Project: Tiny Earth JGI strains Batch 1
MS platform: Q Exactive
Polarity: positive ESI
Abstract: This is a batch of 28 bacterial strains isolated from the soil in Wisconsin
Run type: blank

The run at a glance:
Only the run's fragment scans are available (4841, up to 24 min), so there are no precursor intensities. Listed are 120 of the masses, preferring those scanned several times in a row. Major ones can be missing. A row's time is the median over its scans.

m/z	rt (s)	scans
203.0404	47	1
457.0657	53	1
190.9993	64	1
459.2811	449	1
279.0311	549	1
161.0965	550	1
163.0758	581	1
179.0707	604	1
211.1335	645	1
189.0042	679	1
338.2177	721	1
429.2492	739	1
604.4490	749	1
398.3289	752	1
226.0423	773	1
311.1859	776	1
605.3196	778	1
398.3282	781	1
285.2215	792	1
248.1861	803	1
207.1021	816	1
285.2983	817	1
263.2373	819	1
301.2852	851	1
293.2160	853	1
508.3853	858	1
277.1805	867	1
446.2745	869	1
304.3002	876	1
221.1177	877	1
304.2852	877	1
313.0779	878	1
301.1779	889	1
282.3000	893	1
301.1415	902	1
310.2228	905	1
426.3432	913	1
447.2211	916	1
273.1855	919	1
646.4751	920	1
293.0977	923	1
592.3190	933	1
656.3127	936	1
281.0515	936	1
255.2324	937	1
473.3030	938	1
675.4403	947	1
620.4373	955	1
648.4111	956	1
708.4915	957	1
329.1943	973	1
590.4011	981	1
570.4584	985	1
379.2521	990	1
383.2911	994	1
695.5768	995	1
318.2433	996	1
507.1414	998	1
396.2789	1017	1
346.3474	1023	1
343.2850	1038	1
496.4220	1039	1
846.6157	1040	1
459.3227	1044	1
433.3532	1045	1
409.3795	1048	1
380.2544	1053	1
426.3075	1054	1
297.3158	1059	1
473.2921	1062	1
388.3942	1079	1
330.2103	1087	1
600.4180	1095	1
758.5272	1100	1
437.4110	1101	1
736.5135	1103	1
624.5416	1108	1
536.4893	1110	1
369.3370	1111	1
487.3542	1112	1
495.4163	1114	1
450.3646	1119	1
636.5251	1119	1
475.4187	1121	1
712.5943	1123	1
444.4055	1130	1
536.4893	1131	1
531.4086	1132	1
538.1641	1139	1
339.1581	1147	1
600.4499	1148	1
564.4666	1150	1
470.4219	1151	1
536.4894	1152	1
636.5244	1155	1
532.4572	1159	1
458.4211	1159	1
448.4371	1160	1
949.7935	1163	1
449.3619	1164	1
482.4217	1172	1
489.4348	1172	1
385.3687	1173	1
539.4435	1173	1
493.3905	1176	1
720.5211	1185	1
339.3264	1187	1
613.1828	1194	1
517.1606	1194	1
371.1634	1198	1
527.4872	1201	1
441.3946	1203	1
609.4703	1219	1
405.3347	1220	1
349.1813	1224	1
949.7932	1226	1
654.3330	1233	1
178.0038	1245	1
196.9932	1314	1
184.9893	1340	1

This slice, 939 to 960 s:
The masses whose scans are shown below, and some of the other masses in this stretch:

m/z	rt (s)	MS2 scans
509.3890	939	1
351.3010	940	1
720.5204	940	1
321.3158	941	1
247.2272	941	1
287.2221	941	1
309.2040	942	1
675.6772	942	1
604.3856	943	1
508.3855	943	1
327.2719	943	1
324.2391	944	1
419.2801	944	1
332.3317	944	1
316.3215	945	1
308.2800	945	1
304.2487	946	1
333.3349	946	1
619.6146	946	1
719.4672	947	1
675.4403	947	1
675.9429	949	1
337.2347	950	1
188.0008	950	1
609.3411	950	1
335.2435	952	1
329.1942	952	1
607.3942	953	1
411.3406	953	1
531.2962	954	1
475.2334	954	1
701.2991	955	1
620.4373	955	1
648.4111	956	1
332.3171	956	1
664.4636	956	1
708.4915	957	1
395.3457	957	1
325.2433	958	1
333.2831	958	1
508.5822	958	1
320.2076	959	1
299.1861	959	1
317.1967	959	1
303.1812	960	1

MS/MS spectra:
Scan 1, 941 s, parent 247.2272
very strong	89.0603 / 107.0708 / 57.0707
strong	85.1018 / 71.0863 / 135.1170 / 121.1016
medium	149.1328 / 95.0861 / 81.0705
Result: [M+H]+ of C14H30O3; a weak lead is 2-(2-decoxyethoxy)ethanol, CCCCCCCCCCOCCOCCO or something close to it.
Peak assignments: 149.1328 = C11H17+ | 135.1170 = C10H15+ | 121.1016 = C9H13+ | 107.0708 = C4H11O3+ | 95.0861 = C7H11+ | 85.1018 = C6H13+ | 81.0705 = C6H9+ | 71.0863 = C5H11+ | 57.0707 = C4H9+

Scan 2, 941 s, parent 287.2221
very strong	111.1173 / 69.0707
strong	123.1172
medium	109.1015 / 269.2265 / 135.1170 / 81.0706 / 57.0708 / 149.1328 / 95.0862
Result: Likely 2,2,4-Trimethyl-1,3-pentadienol diisobutyrate, CC(C)C(=O)OCC(C)(C)C(OC(=O)C(C)C)C(C)C (C16H30O4, [M+H]+).
Ranked candidates for C16H30O4 [M+H]+: 0.78 2,2,4-Trimethyl-1,3-pentadienol diisobutyrate, CC(C)C(=O)OCC(C)(C)C(OC(=O)C(C)C)C(C)C | 0.22 something else
Peak assignments: 149.1328 = C11H17+ | 135.1170 = C10H15+ | 123.1172 = C9H15+ | 111.1173 = C8H15+ | 109.1015 = C8H13+ | 95.0862 = C7H11+ | 81.0706 = C6H9+ | 69.0707 = C5H9+ | 57.0708 = C4H9+

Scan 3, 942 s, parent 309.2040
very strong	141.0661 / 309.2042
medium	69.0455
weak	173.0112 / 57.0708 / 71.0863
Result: Elutes with scan 2, and together they fit one molecule, C16H30O4, as [M+H]+ there and [M+Na]+ here. The ion is then C16H30NaO4+.

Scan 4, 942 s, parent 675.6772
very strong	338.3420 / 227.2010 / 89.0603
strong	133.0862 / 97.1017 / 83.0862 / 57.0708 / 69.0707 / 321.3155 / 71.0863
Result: Possibly a dimer of the ion at 338.3420. Small ions: 133.0862 C6H13O3+, 97.1017 C7H13+, 89.0603 C4H9O2+, 83.0862 C6H11+, 71.0863 C5H11+, 69.0707 C5H9+. Possible markers: 133.0862 (polyethylene glycol unit), 89.0603 (polyethylene glycol unit).

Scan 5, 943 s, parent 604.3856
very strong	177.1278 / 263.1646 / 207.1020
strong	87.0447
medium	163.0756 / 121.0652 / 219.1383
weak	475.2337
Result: Likely Cc1cc(CCC(=O)OCCOCCOCCOC(=O)CCc2cc(C)c(O)c(C(C)(C)C)c2)cc(C(C)(C)C)c1O (C34H50O8, [M+NH4]+). Likely class: Benzene and substituted derivatives.
Ranked candidates for C34H50O8 [M+NH4]+: 0.72 Cc1cc(CCC(=O)OCCOCCOCCOC(=O)CCc2cc(C)c(O)c(C(C)(C)C)c2)cc(C(C)(C)C)c1O | 0.28 something else
Peak assignments: 263.1646 = C16H23O3+ from *CCOC(=O)CCc1cc(C)c(O)c(C(C)(C)C)c1 | 219.1383 = C14H19O2+ from *C(=O)CCc1cc(C)c(O)c(C(C)(C)C)c1 | 207.1020 = C12H15O3+ | 177.1278 = C12H17O+ from *Cc1cc(C)c(O)c(C(C)(C)C)c1 | 163.0756 = C10H11O2+ | 121.0652 = C8H9O+ | 87.0447 = C4H7O2+

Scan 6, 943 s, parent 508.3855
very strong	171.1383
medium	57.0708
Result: [M+NH4]+ of C26H50O8; a weak lead is CCCCC(CC)C(=O)OCCOCCOCCOCCOCCOC(=O)C(CC)CCCC or something close to it.
Ranked candidates for C26H50O8 [M+NH4]+: 0.28 CCCCC(CC)C(=O)OCCOCCOCCOCCOCCOC(=O)C(CC)CCCC | 0.03 CCCCCCCC(=O)OCCOCCOCCOCCOCCOC(=O)C(CC)CCCC | 0.69 something else
Peak assignments: 171.1383 = C10H19O2+ | 57.0708 = C4H9+

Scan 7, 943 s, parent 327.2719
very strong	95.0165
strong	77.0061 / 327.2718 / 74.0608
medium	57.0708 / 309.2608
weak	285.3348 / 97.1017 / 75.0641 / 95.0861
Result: Small ions: 74.0608 C3H8NO+, 57.0708 C4H9+.

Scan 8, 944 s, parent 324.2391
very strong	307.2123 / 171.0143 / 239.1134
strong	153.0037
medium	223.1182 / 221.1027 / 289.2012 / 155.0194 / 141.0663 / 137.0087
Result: Losses from the precursor: NH3 to 307.2123. Small ions: 141.0663 C6H9N2O2+.

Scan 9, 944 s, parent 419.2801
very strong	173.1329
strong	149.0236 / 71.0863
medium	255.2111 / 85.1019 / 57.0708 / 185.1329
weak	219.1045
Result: [M+H]+ of C25H38O5; best candidate, uncertain: CC(C)c1ccc2c(c1)CCC1C(C)(C(=O)OCC(CO)(CO)CO)CCCC21C.
Ranked candidates for C25H38O5 [M+H]+: 0.51 CC(C)c1ccc2c(c1)CCC1C(C)(C(=O)OCC(CO)(CO)CO)CCCC21C | 0.49 something else
Peak assignments: 255.2111 = C19H27+ | 185.1329 = C14H17+ | 173.1329 = C13H17+ | 149.0236 = C8H5O3+ | 85.1019 = C6H13+ | 71.0863 = C5H11+ | 57.0708 = C4H9+

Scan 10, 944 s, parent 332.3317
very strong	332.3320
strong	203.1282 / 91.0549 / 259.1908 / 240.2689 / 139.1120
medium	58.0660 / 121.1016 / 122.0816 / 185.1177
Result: The ion is C23H42N+. A better scan would help confirm this.

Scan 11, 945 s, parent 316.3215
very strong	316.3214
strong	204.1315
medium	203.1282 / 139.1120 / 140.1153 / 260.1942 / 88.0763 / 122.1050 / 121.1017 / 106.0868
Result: Ion formula probably C19H42NO2+.

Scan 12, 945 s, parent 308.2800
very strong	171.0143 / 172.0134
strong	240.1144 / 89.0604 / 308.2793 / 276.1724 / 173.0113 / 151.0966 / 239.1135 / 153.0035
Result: Ion formula probably C16H38NO4+. The call may need more than this one scan. Some main peaks are unassigned, so the spectrum may be mixed.

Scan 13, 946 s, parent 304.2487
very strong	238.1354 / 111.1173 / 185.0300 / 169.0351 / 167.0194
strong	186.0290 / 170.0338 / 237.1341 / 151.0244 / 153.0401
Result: Ion formula probably C16H34NO4+. This ion alone may not settle the call. Some main peaks are unassigned, so the spectrum may be mixed.

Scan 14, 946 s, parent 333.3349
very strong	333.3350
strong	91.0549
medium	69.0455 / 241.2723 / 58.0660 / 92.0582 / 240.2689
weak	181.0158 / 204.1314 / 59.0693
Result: Ion formula probably C23H42N+. The selected precursor is its M+1 isotope peak.

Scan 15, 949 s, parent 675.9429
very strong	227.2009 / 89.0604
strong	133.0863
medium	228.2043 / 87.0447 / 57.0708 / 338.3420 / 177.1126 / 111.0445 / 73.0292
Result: Small ions: 133.0863 C6H13O3+, 111.0445 C6H7O2+, 89.0604 C4H9O2+, 87.0447 C4H7O2+, 73.0292 C3H5O2+, 57.0708 C4H9+. Possible markers: 133.0863 (polyethylene glycol unit), 89.0604 (polyethylene glycol unit).

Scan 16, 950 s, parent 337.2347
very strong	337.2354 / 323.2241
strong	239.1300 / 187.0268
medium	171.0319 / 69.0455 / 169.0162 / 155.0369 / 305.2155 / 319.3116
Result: Ion formula probably C18H34NaO4+. This ion alone may not settle the call. Some main peaks are unassigned, so the spectrum may be mixed.

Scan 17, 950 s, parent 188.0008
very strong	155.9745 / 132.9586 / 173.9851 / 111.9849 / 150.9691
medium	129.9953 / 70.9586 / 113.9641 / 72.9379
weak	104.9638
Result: Likely inorganic or metal-containing ion.

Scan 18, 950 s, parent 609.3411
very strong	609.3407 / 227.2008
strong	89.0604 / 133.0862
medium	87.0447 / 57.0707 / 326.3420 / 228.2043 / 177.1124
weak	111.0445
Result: Likely Cc1cc(CCC(=O)OCCOCCOCCOC(=O)CCc2cc(C)c(O)c(C(C)(C)C)c2)cc(C(C)(C)C)c1O (C34H50O8, [M+Na]+). This ion alone may not settle the call.
Peak assignments: 609.3407 = C34H50NaO8+ precursor | 227.2008 = C14H27O2+ | 111.0445 = C6H7O2+ | 87.0447 = C4H7O2+ | 57.0707 = C4H9+ from *C(C)(C)C

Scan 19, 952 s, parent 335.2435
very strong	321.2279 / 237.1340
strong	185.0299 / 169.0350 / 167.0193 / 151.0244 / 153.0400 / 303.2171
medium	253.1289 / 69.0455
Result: Losses from the precursor: CH4O to 303.2171. Small ions: 69.0455 C3H5N2+.

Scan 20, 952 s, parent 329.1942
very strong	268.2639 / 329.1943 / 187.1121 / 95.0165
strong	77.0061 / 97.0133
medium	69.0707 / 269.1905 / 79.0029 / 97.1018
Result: Ion formula probably C13H25N6O4+. The call may need more than this one scan.

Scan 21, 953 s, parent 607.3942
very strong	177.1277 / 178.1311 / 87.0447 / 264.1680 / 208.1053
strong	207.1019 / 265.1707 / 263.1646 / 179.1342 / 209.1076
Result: Small ions: 87.0447 C4H7O2+.

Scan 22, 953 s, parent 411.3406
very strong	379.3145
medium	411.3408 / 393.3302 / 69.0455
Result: Losses from the precursor: H2O to 393.3302, CH4O to 379.3145. Small ions: 69.0455 C3H5N2+. Formula candidates: C24H47N2OS+ 0.22.

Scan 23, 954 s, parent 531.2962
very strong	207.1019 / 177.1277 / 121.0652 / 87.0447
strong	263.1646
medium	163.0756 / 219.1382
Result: Likely Cc1cc(CCC(=O)OCCOCCOCCOC(=O)CCc2cc(C)c(O)c(C(C)(C)C)c2)ccc1O (C30H42O8, [M+H]+). Likely class: Benzene and substituted derivatives.
Ranked candidates for C30H42O8 [M+H]+: 0.72 Cc1cc(CCC(=O)OCCOCCOCCOC(=O)CCc2cc(C)c(O)c(C(C)(C)C)c2)ccc1O | 0.28 something else
Peak assignments: 263.1646 = C16H23O3+ from *CCOC(=O)CCc1cc(C)c(O)c(C(C)(C)C)c1 | 219.1382 = C14H19O2+ from *C(=O)CCc1cc(C)c(O)c(C(C)(C)C)c1 | 207.1019 = C12H15O3+ from *CCOC(=O)CCc1ccc(O)c(C)c1 | 177.1277 = C12H17O+ from *Cc1cc(C)c(O)c(C(C)(C)C)c1 | 163.0756 = C10H11O2+ from *C(=O)CCc1ccc(O)c(C)c1 | 121.0652 = C8H9O+ from *Cc1ccc(O)c(C)c1 | 87.0447 = C4H7O2+

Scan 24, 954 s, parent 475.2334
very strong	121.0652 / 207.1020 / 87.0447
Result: Ion formula probably C26H35O8+.
Ranked candidates for C26H34O8 [M+H]+: 0.12 Cc1cc(CCC(=O)OCCOCCOCCOC(=O)CCc2ccc(O)c(C)c2)ccc1O | 0.05 COc1ccc(CCC(=O)OCCOCCOCCOC(=O)CCc2ccc(OC)cc2)cc1 (in silico) | 0.83 something else
Peak assignments: 207.1020 = C12H15O3+ | 121.0652 = C8H9O+ | 87.0447 = C4H7O2+

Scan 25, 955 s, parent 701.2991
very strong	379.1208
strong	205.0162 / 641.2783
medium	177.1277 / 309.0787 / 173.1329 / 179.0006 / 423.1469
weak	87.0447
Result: Losses from the precursor: C2H4O2 to 641.2783. Small ions: 173.1329 C13H17+.

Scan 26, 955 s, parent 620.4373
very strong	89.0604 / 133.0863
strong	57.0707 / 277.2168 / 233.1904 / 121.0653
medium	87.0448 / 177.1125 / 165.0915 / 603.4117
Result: Level 3: related to the [M+NH4]+ ion of Nonoxynol-9, CCCCCCCCCc1ccc(OCCOCCOCCOCCOCCOCCOCCOCCOCCO)cc1, with -CH2 (-14.0157 Da). Likely C32H58O10, observed as [M+NH4]+. Probably one CH2 fewer (demethylated form or lower homolog); the site is not known. Treat the relationship as a lead only.
Peak assignments: 603.4117 = C32H59O10+ (NH3 lost) | 277.2168 = C18H29O2+ | 233.1904 = C16H25O+ | 177.1125 = C8H17O4+ | 165.0915 = C10H13O2+ | 133.0863 = C6H13O3+ | 121.0653 = C8H9O+ | 89.0604 = C4H9O2+ | 87.0448 = C4H7O2+ | 57.0707 = C4H9+

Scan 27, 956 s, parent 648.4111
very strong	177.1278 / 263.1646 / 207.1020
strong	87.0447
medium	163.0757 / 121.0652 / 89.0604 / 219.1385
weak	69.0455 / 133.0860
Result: [M+NH4]+ of C36H54O9; best candidate, uncertain: Cc1cc(CCC(=O)OCCOCCOCCOCCOC(=O)CCc2cc(C)c(O)c(C(C)(C)C)c2)cc(C(C)(C)C)c1O.
Ranked candidates for C36H54O9 [M+NH4]+: 0.64 Cc1cc(CCC(=O)OCCOCCOCCOCCOC(=O)CCc2cc(C)c(O)c(C(C)(C)C)c2)cc(C(C)(C)C)c1O | 0.36 something else
Peak assignments: 263.1646 = C16H23O3+ | 219.1385 = C14H19O2+ | 207.1020 = C12H15O3+ | 177.1278 = C12H17O+ | 163.0757 = C10H11O2+ | 121.0652 = C8H9O+ | 87.0447 = C4H7O2+

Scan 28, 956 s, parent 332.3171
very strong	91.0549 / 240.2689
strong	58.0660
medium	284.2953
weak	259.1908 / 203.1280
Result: Ion formula probably C19H42NO3+.
Peak assignments: 284.2953 = C18H38NO+ (CH4O2 lost) | 240.2689 = C16H34N+ (C3H8O3 lost) | 91.0549 = C7H7+ | 58.0660 = C3H8N+

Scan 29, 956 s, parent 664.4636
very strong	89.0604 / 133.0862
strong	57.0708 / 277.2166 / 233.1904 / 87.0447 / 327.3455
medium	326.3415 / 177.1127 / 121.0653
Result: Level 3: related to the [M+NH4]+ ion of Nonoxynol-9, CCCCCCCCCc1ccc(OCCOCCOCCOCCOCCOCCOCCOCCOCCO)cc1, with +CH2O (+30.0106 Da). So [M+NH4]+ of C34H62O11. The link is tentative.
Peak assignments: 277.2166 = C18H29O2+ | 177.1127 = C8H17O4+ | 133.0862 = C6H13O3+ | 121.0653 = C8H9O+ | 89.0604 = C4H9O2+ | 87.0447 = C4H7O2+ | 57.0708 = C4H9+

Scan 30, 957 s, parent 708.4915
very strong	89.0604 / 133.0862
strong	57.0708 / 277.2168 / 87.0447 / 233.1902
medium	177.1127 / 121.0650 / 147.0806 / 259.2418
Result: Likely Octoxynol-11, CC(C)(C)CC(C)(C)c1ccc(OCCOCCOCCOCCOCCOCCOCCOCCOCCOCCOCCO)cc1 (C36H66O12, [M+NH4]+).
Ranked candidates for C36H66O12 [M+NH4]+: 0.74 Octoxynol-11, CC(C)(C)CC(C)(C)c1ccc(OCCOCCOCCOCCOCCOCCOCCOCCOCCOCCOCCO)cc1 | 0.03 CCCCCCCCc1ccc(OCCOCCOCCOCCOCCOCCOCCOCCOCCOCCOCCO)cc1 | 0.23 something else
Peak assignments: 277.2168 = C18H29O2+ from *CCOCCOc1ccc(C(C)(C)CC(C)(C)C)cc1 | 233.1902 = C16H25O+ from *CCOc1ccc(C(C)(C)CC(C)(C)C)cc1 | 177.1127 = C8H17O4+ from *CCOCCOCCOCCO | 147.0806 = C10H11O+ | 133.0862 = C6H13O3+ from *CCOCCOCCO | 121.0650 = C8H9O+ | 89.0604 = C4H9O2+ from *CCOCCO | 87.0447 = C4H7O2+ | 57.0708 = C4H9+ from *C(C)(C)C

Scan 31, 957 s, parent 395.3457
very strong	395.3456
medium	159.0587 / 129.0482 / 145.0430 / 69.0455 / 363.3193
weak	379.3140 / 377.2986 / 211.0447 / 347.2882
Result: Losses from the precursor: CH4O to 363.3193. Small ions: 69.0455 C3H5N2+.

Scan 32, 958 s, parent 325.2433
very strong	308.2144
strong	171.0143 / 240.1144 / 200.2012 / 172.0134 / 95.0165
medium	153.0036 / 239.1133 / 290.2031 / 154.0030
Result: Not annotated.

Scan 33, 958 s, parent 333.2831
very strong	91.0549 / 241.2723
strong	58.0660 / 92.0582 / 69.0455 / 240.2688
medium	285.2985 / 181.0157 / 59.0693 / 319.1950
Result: Small ions: 91.0549 C7H7+, 69.0455 C3H5N2+, 58.0660 C3H8N+. Possible markers: 91.0549 (benzyl or tropylium).

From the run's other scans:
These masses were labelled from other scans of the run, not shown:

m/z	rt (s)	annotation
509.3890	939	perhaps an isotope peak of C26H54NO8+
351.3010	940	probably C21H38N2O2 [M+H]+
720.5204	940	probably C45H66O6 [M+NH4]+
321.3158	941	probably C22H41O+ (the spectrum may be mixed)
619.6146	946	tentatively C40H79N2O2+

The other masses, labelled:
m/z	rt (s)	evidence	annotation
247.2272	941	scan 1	tentatively 2-(2-decoxyethoxy)ethanol or an isomer, C14H30O3 [M+H]+, usually a lab contaminant
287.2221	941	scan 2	likely 2,2,4-Trimethyl-1,3-pentadienol diisobutyrate, C16H30O4 [M+H]+, usually a lab contaminant
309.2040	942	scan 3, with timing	probably [M+Na]+ of the molecule that gives 287.2221 (C16H30O4), usually a lab contaminant
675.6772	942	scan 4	unknown
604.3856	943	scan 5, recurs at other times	likely Cc1cc(CCC(=O)OCCOCCOCCOC(=O)CCc2cc(C)c(O)c(C(C)(C)C)c2)cc(C(C)(C)C)c1O, C34H50O8 [M+NH4]+, usually a lab contaminant (perhaps background, or a peak's tail)
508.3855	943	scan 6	tentatively CCCCC(CC)C(=O)OCCOCCOCCOCCOCCOC(=O)C(CC)CCCC or an isomer, C26H50O8 [M+NH4]+, usually a lab contaminant
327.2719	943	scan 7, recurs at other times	unknown (perhaps background, or a peak's tail)
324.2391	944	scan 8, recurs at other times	unknown (perhaps background, or a peak's tail)
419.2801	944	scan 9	tentatively CC(C)c1ccc2c(c1)CCC1C(C)(C(=O)OCC(CO)(CO)CO)CCCC21C, C25H38O5 [M+H]+
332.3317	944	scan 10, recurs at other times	probably C23H42N+ (perhaps background, or a peak's tail)
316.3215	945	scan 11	tentatively C19H42NO2+
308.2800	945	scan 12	tentatively C16H38NO4+ (the spectrum may be mixed)
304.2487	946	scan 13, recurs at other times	tentatively C16H34NO4+ (the spectrum may be mixed) (perhaps background, or a peak's tail)
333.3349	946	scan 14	perhaps an isotope peak of C23H42N+
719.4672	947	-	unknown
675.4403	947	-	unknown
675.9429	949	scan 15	unknown
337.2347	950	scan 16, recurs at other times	tentatively C18H34NaO4+ (the spectrum may be mixed) (perhaps background, or a peak's tail)
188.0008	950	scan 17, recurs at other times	probably an inorganic or metal-containing ion (perhaps background, or a peak's tail)
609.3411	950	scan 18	likely Cc1cc(CCC(=O)OCCOCCOCCOC(=O)CCc2cc(C)c(O)c(C(C)(C)C)c2)cc(C(C)(C)C)c1O, C34H50O8 [M+Na]+, usually a lab contaminant
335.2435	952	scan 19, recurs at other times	unknown (perhaps background, or a peak's tail)
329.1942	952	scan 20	tentatively C13H25N6O4+
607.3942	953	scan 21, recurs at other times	unknown (perhaps background, or a peak's tail)
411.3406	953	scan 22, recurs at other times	unknown (perhaps background, or a peak's tail)
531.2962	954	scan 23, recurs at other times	likely Cc1cc(CCC(=O)OCCOCCOCCOC(=O)CCc2cc(C)c(O)c(C(C)(C)C)c2)ccc1O, C30H42O8 [M+H]+, usually a lab contaminant (perhaps background, or a peak's tail)
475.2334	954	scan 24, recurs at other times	tentatively C26H35O8+ (perhaps background, or a peak's tail)
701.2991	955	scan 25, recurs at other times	unknown (perhaps background, or a peak's tail)
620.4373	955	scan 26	probably C32H58O10 [M+NH4]+
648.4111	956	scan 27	tentatively Cc1cc(CCC(=O)OCCOCCOCCOCCOC(=O)CCc2cc(C)c(O)c(C(C)(C)C)c2)cc(C(C)(C)C)c1O, C36H54O9 [M+NH4]+, usually a lab contaminant
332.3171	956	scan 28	tentatively C19H42NO3+
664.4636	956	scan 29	probably C34H62O11 [M+NH4]+
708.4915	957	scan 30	likely Octoxynol-11, C36H66O12 [M+NH4]+, usually a lab contaminant
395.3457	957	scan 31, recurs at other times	unknown (perhaps background, or a peak's tail)
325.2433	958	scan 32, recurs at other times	unknown (perhaps background, or a peak's tail)
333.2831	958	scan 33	unknown
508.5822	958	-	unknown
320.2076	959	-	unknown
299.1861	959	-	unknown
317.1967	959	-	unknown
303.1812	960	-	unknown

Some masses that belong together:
- At 941 s, 2 masses probably come from one molecule, likely 2,2,4-Trimethyl-1,3-pentadienol diisobutyrate (C16H30O4), usually a lab contaminant: 287.2221 [M+H]+ and 309.2040 [M+Na]+.